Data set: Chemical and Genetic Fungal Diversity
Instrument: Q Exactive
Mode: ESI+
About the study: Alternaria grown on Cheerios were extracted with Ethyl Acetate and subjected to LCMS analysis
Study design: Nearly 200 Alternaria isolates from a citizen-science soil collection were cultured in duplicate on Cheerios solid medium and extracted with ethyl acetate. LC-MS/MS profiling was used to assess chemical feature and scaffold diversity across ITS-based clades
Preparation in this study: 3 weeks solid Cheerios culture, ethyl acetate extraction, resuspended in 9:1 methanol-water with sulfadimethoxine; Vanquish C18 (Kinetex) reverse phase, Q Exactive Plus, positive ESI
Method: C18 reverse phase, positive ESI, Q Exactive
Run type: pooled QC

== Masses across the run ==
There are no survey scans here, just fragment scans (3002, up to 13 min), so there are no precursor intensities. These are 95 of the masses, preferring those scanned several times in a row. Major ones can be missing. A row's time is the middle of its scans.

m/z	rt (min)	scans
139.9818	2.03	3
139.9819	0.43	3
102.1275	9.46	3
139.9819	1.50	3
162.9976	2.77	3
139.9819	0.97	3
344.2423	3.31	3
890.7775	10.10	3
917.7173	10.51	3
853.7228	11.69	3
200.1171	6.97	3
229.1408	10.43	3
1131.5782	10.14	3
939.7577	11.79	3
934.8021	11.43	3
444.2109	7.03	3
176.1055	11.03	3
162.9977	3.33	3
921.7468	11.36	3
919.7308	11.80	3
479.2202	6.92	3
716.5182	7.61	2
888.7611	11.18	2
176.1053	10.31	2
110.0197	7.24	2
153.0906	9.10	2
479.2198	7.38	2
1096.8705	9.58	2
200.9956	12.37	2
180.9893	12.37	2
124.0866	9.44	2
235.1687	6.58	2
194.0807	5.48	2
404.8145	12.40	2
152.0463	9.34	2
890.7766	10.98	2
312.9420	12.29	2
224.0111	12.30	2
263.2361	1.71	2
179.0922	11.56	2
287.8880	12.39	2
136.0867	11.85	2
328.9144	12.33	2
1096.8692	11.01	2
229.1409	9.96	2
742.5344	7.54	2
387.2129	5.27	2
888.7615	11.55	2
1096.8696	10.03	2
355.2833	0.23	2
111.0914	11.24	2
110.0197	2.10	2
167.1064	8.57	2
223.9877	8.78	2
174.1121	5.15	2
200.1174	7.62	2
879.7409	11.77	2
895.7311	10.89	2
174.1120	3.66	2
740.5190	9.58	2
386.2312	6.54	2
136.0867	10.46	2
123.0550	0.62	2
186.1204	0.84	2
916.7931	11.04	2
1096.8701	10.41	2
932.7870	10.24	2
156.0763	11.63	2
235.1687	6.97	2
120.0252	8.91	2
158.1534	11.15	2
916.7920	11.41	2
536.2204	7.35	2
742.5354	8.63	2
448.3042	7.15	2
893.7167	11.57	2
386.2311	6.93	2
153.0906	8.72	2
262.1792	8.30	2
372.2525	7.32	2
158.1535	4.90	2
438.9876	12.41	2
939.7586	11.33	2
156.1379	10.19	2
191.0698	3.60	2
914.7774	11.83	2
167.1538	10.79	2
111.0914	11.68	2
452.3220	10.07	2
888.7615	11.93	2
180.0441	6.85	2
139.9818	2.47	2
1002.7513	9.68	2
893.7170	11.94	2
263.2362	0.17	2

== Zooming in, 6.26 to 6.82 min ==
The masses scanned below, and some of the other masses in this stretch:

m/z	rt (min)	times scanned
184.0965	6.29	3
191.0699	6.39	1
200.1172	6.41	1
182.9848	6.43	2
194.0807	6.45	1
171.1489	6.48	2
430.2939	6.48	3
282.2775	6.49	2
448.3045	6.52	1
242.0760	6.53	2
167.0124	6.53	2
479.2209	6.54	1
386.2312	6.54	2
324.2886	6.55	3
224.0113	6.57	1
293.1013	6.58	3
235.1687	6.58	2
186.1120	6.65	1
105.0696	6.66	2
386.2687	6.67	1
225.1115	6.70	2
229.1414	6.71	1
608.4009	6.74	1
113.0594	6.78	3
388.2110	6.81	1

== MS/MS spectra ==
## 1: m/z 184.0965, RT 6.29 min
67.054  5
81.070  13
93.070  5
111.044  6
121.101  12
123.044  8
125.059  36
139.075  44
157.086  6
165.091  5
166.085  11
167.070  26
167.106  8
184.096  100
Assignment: Ion formula C9H14NO3+; adduct and structure open.
Peaks: 67.054 C5H7+; 81.070 C6H9+; 93.070 C7H9+ (C2H5NO3 lost); 111.044 C6H7O2+ (C3H7NO lost); 123.044 C7H7O2+ (C2H7NO lost); 125.059 C7H9O2+ (C2H5NO lost); 139.075 C8H11O2+ (CH3NO lost); 157.086 C8H13O3+ (HCN lost); 166.085 C9H12NO2+ (H2O lost); 167.070 C9H11O3+ (NH3 lost); 184.096 precursor

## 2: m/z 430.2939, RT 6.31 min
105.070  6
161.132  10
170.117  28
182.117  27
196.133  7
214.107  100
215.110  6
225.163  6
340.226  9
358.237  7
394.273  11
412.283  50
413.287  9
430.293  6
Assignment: [M+H]+ of C26H39NO4; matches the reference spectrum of CCC(C)c1c(O)c(C(=O)C2C3C(C)CC(C)CC3C=CC2C2(C)OC2C)c(O)n1C.
Peaks: 105.070 C8H9+; 161.132 C12H17+; 170.117 C9H16NO2+ (piece *c1c(O)c(C(C)CC)n(C)c1O); 182.117 C10H16NO2+; 196.133 C11H18NO2+; 214.107 C10H16NO4+; 225.163 C17H21+; 340.226 C22H30NO2+ (C4H10O2 lost); 358.237 C22H32NO3+ (piece *C1C=CC2CC(C)CC(C)C2C1C(=O)c1c(O)c(C(C)CC)n(C)c1O); 394.273 C26H36NO2+ (2 H2O lost); 412.283 C26H38NO3+ (H2O lost); 430.293 precursor

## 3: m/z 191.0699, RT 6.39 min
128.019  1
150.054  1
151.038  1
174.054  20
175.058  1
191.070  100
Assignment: Ion formula probably C11H11O3+. A better scan would help confirm this.

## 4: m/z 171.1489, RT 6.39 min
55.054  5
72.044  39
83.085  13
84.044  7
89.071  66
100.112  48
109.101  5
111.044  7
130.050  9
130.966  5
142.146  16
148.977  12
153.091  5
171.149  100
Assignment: Ion C9H19N2O+, likely [M+H]+ of C9H18N2O; structure open.
Peaks: 55.054 C4H7+; 72.044 C3H6NO+ (C6H13N lost); 83.085 C6H11+ (C3H8N2O lost); 84.044 C4H6NO+ (C5H13N lost); 89.071 C3H9N2O+ (C6H10 lost); 100.112 C6H14N+ (C3H5NO lost); 109.101 C8H13+ (CH6N2O lost); 171.149 precursor

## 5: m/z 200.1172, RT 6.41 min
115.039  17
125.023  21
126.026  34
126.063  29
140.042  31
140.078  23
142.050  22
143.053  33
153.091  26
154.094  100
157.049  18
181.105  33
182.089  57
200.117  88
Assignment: Low-mass fragments fit 142.050 C6H8NO3+.

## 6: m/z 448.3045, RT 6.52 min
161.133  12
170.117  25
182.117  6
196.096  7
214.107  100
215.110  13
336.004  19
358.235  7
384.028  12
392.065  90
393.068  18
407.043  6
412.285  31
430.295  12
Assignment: Ion C26H42NO5+, likely [M+H]+ of C26H41NO5; structure open.
Peaks: 161.133 C12H17+; 170.117 C9H16NO2+; 182.117 C10H16NO2+; 196.096 C10H14NO3+; 214.107 C10H16NO4+; 412.285 C26H38NO3+ (2 H2O lost); 430.295 C26H40NO4+ (H2O lost)

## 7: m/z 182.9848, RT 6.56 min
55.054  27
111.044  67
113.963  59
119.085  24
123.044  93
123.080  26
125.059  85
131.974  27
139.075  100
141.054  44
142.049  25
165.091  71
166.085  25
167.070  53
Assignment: Probably not a sample metabolite as such: iron adduct ion, FeC5H7N2O2+. A better scan would help confirm this.

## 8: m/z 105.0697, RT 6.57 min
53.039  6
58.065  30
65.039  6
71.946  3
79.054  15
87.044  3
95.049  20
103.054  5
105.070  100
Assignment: Ion formula C8H9+; adduct and structure open.

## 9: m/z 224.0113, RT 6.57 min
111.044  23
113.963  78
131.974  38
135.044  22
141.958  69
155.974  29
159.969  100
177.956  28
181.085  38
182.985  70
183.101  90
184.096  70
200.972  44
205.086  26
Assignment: Probably not a sample metabolite as such: iron adduct ion, FeC7H10N3O2+.

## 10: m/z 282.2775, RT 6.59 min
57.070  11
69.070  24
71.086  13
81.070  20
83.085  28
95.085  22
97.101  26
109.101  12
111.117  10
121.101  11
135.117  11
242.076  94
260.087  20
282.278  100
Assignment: Ion formula C18H36NO+; adduct and structure open. Class: Fatty Acyls.
Peaks: 57.070 C4H9+; 69.070 C5H9+; 71.086 C5H11+; 81.070 C6H9+; 83.085 C6H11+; 95.085 C7H11+; 97.101 C7H13+; 109.101 C8H13+; 111.117 C8H15+; 121.101 C9H13+; 135.117 C10H15+; 282.278 precursor

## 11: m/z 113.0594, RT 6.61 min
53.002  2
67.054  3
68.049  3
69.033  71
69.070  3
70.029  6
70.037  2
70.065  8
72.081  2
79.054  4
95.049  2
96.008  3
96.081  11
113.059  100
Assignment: Low-mass fragments fit 79.054 C6H7+, 70.029 C3H4NO+, 69.033 C4H5O+.

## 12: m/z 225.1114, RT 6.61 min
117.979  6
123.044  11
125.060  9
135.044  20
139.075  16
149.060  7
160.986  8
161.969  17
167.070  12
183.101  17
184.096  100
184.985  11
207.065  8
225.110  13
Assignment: Ion C12H17O4+, likely [M+H]+ of C12H16O4; structure open. Much of the strong signal is not assigned to this ion.

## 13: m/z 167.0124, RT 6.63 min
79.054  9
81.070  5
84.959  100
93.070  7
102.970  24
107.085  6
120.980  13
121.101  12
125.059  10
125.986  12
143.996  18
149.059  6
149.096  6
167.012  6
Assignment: Reads as inorganic or metal-containing ion.

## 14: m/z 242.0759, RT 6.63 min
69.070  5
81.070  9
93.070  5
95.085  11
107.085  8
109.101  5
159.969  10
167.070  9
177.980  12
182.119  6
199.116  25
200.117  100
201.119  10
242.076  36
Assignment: Unassigned.

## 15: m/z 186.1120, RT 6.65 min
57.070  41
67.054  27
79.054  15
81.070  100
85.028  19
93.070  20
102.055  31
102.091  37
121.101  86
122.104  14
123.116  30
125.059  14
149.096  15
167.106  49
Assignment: Ion C9H16NO3+, likely [M+H]+ of C9H15NO3; structure open. A better scan would help confirm this.
Candidates for C9H15NO3 [M+H]+, with the chance of each: CC(=O)CC(=O)NC(=O)CC(C)C (in silico) 0.06; 2-methyl-N-(3-oxobutanoyl)butanamide, CCC(C)C(=O)NC(=O)CC(C)=O 0.05; N-(3-oxobutanoyl)pentanamide, CCCCC(=O)NC(=O)CC(C)=O 0.04; none of these 0.85
Peaks: 57.070 C4H9+; 67.054 C5H7+; 79.054 C6H7+; 81.070 C6H9+; 85.028 C4H5O2+; 93.070 C7H9+ (C2H7NO3 lost); 102.055 C4H8NO2+ (C5H8O lost); 102.091 C5H12NO+ (C4H4O2 lost); 125.059 C7H9O2+ (C2H7NO lost)

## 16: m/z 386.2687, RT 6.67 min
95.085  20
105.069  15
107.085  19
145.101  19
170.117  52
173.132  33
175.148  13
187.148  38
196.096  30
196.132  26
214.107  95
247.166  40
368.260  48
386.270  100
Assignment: Ion C24H36NO3+, likely [M+H]+ of C24H35NO3; structure open.
Peaks: 95.085 C7H11+; 105.069 C8H9+; 107.085 C8H11+; 145.101 C11H13+; 170.117 C9H16NO2+; 173.132 C13H17+; 175.148 C13H19+; 187.148 C14H19+; 196.096 C10H14NO3+; 196.132 C11H18NO2+; 386.270 precursor

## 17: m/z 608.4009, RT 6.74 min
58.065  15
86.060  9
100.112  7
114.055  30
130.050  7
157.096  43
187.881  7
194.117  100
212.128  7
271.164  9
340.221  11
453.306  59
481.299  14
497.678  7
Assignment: Ion C31H54N5O7+, likely [M+H]+ of C31H53N5O7; structure open. Class: Peptidomimetics.
Peaks: 58.065 C3H8N+; 86.060 C4H8NO+; 100.112 C6H14N+; 114.055 C5H8NO2+; 130.050 C5H8NO3+; 157.096 C7H13N2O2+; 194.117 C11H16NO2+; 212.128 C11H18NO3+; 271.164 C13H23N2O4+; 340.221 C17H30N3O4+; 453.306 C23H41N4O5+

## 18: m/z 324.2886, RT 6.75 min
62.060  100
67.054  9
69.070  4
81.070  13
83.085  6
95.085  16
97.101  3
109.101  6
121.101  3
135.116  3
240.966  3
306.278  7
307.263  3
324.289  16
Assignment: [M+H]+ of NAE 18:2, C20H37NO2.
Peaks: 62.060 C2H8NO+; 67.054 C5H7+; 81.070 C6H9+; 83.085 C6H11+; 95.085 C7H11+; 109.101 C8H13+; 306.278 C20H36NO+ (H2O lost); 324.289 precursor

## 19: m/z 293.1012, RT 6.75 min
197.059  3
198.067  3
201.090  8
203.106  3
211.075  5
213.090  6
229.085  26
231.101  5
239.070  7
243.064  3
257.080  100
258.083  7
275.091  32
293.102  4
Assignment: C15H16O6, seen as [M+H]+. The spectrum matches Altenuene, COc1cc(O)c2c(c1)C1=CC(O)C(O)CC1(C)OC2=O (MSI level 2). (Organoheterocyclic compounds > Benzopyrans).
Peaks: 197.059 C13H9O2+; 201.090 C13H13O2+ (C2H4O4 lost); 203.106 C13H15O2+ (C2H2O4 lost); 211.075 C14H11O2+; 213.090 C14H13O2+ (CH4O4 lost); 229.085 C14H13O3+ (CH2O2 + H2O lost); 231.101 C14H15O3+ (CH2O3 lost); 239.070 C15H11O3+ (3 H2O lost); 257.080 C15H13O4+ (2 H2O lost); 275.091 C15H15O5+ (H2O lost); 293.102 precursor

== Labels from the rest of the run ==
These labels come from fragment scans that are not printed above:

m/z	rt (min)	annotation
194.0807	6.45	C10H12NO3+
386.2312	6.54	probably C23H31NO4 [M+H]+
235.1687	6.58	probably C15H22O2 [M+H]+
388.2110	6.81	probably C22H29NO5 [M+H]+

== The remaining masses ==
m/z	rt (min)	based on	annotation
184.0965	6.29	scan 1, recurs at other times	C9H14NO3+ (perhaps background, or a peak's tail)
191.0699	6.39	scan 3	tentatively C11H11O3+
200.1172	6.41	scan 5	unlabelled
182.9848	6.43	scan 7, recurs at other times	probably an iron adduct ion (perhaps background, or a peak's tail)
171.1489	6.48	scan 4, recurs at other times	probably C9H18N2O [M+H]+ (perhaps background, or a peak's tail)
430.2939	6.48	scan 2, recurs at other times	putatively CCC(C)c1c(O)c(C(=O)C2C3C(C)CC(C)CC3C=CC2C2(C)OC2C)c(O)n1C, C26H39NO4 [M+H]+ (perhaps background, or a peak's tail)
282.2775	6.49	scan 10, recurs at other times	C18H36NO+ (perhaps background, or a peak's tail)
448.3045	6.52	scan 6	probably C26H41NO5 [M+H]+
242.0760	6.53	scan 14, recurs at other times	unlabelled (perhaps background, or a peak's tail)
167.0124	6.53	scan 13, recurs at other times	probably an inorganic or metal-containing ion (perhaps background, or a peak's tail)
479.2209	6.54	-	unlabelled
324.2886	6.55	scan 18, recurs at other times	NAE 18:2, C20H37NO2 [M+H]+ (perhaps background, or a peak's tail)
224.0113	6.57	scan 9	probably an iron adduct ion
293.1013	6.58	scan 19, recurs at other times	putatively Altenuene, C15H16O6 [M+H]+ (perhaps background, or a peak's tail)
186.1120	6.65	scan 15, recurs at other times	probably C9H15NO3 [M+H]+ (perhaps background, or a peak's tail)
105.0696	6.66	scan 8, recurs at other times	probably C8H9+ (perhaps background, or a peak's tail)
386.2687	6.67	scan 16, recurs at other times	probably C24H35NO3 [M+H]+ (perhaps background, or a peak's tail)
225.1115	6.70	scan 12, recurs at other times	probably C12H16O4 [M+H]+ (the spectrum may be mixed) (perhaps background, or a peak's tail)
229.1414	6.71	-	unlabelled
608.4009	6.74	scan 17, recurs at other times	probably C31H53N5O7 [M+H]+ (perhaps background, or a peak's tail)
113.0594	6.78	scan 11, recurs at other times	unlabelled (perhaps background, or a peak's tail)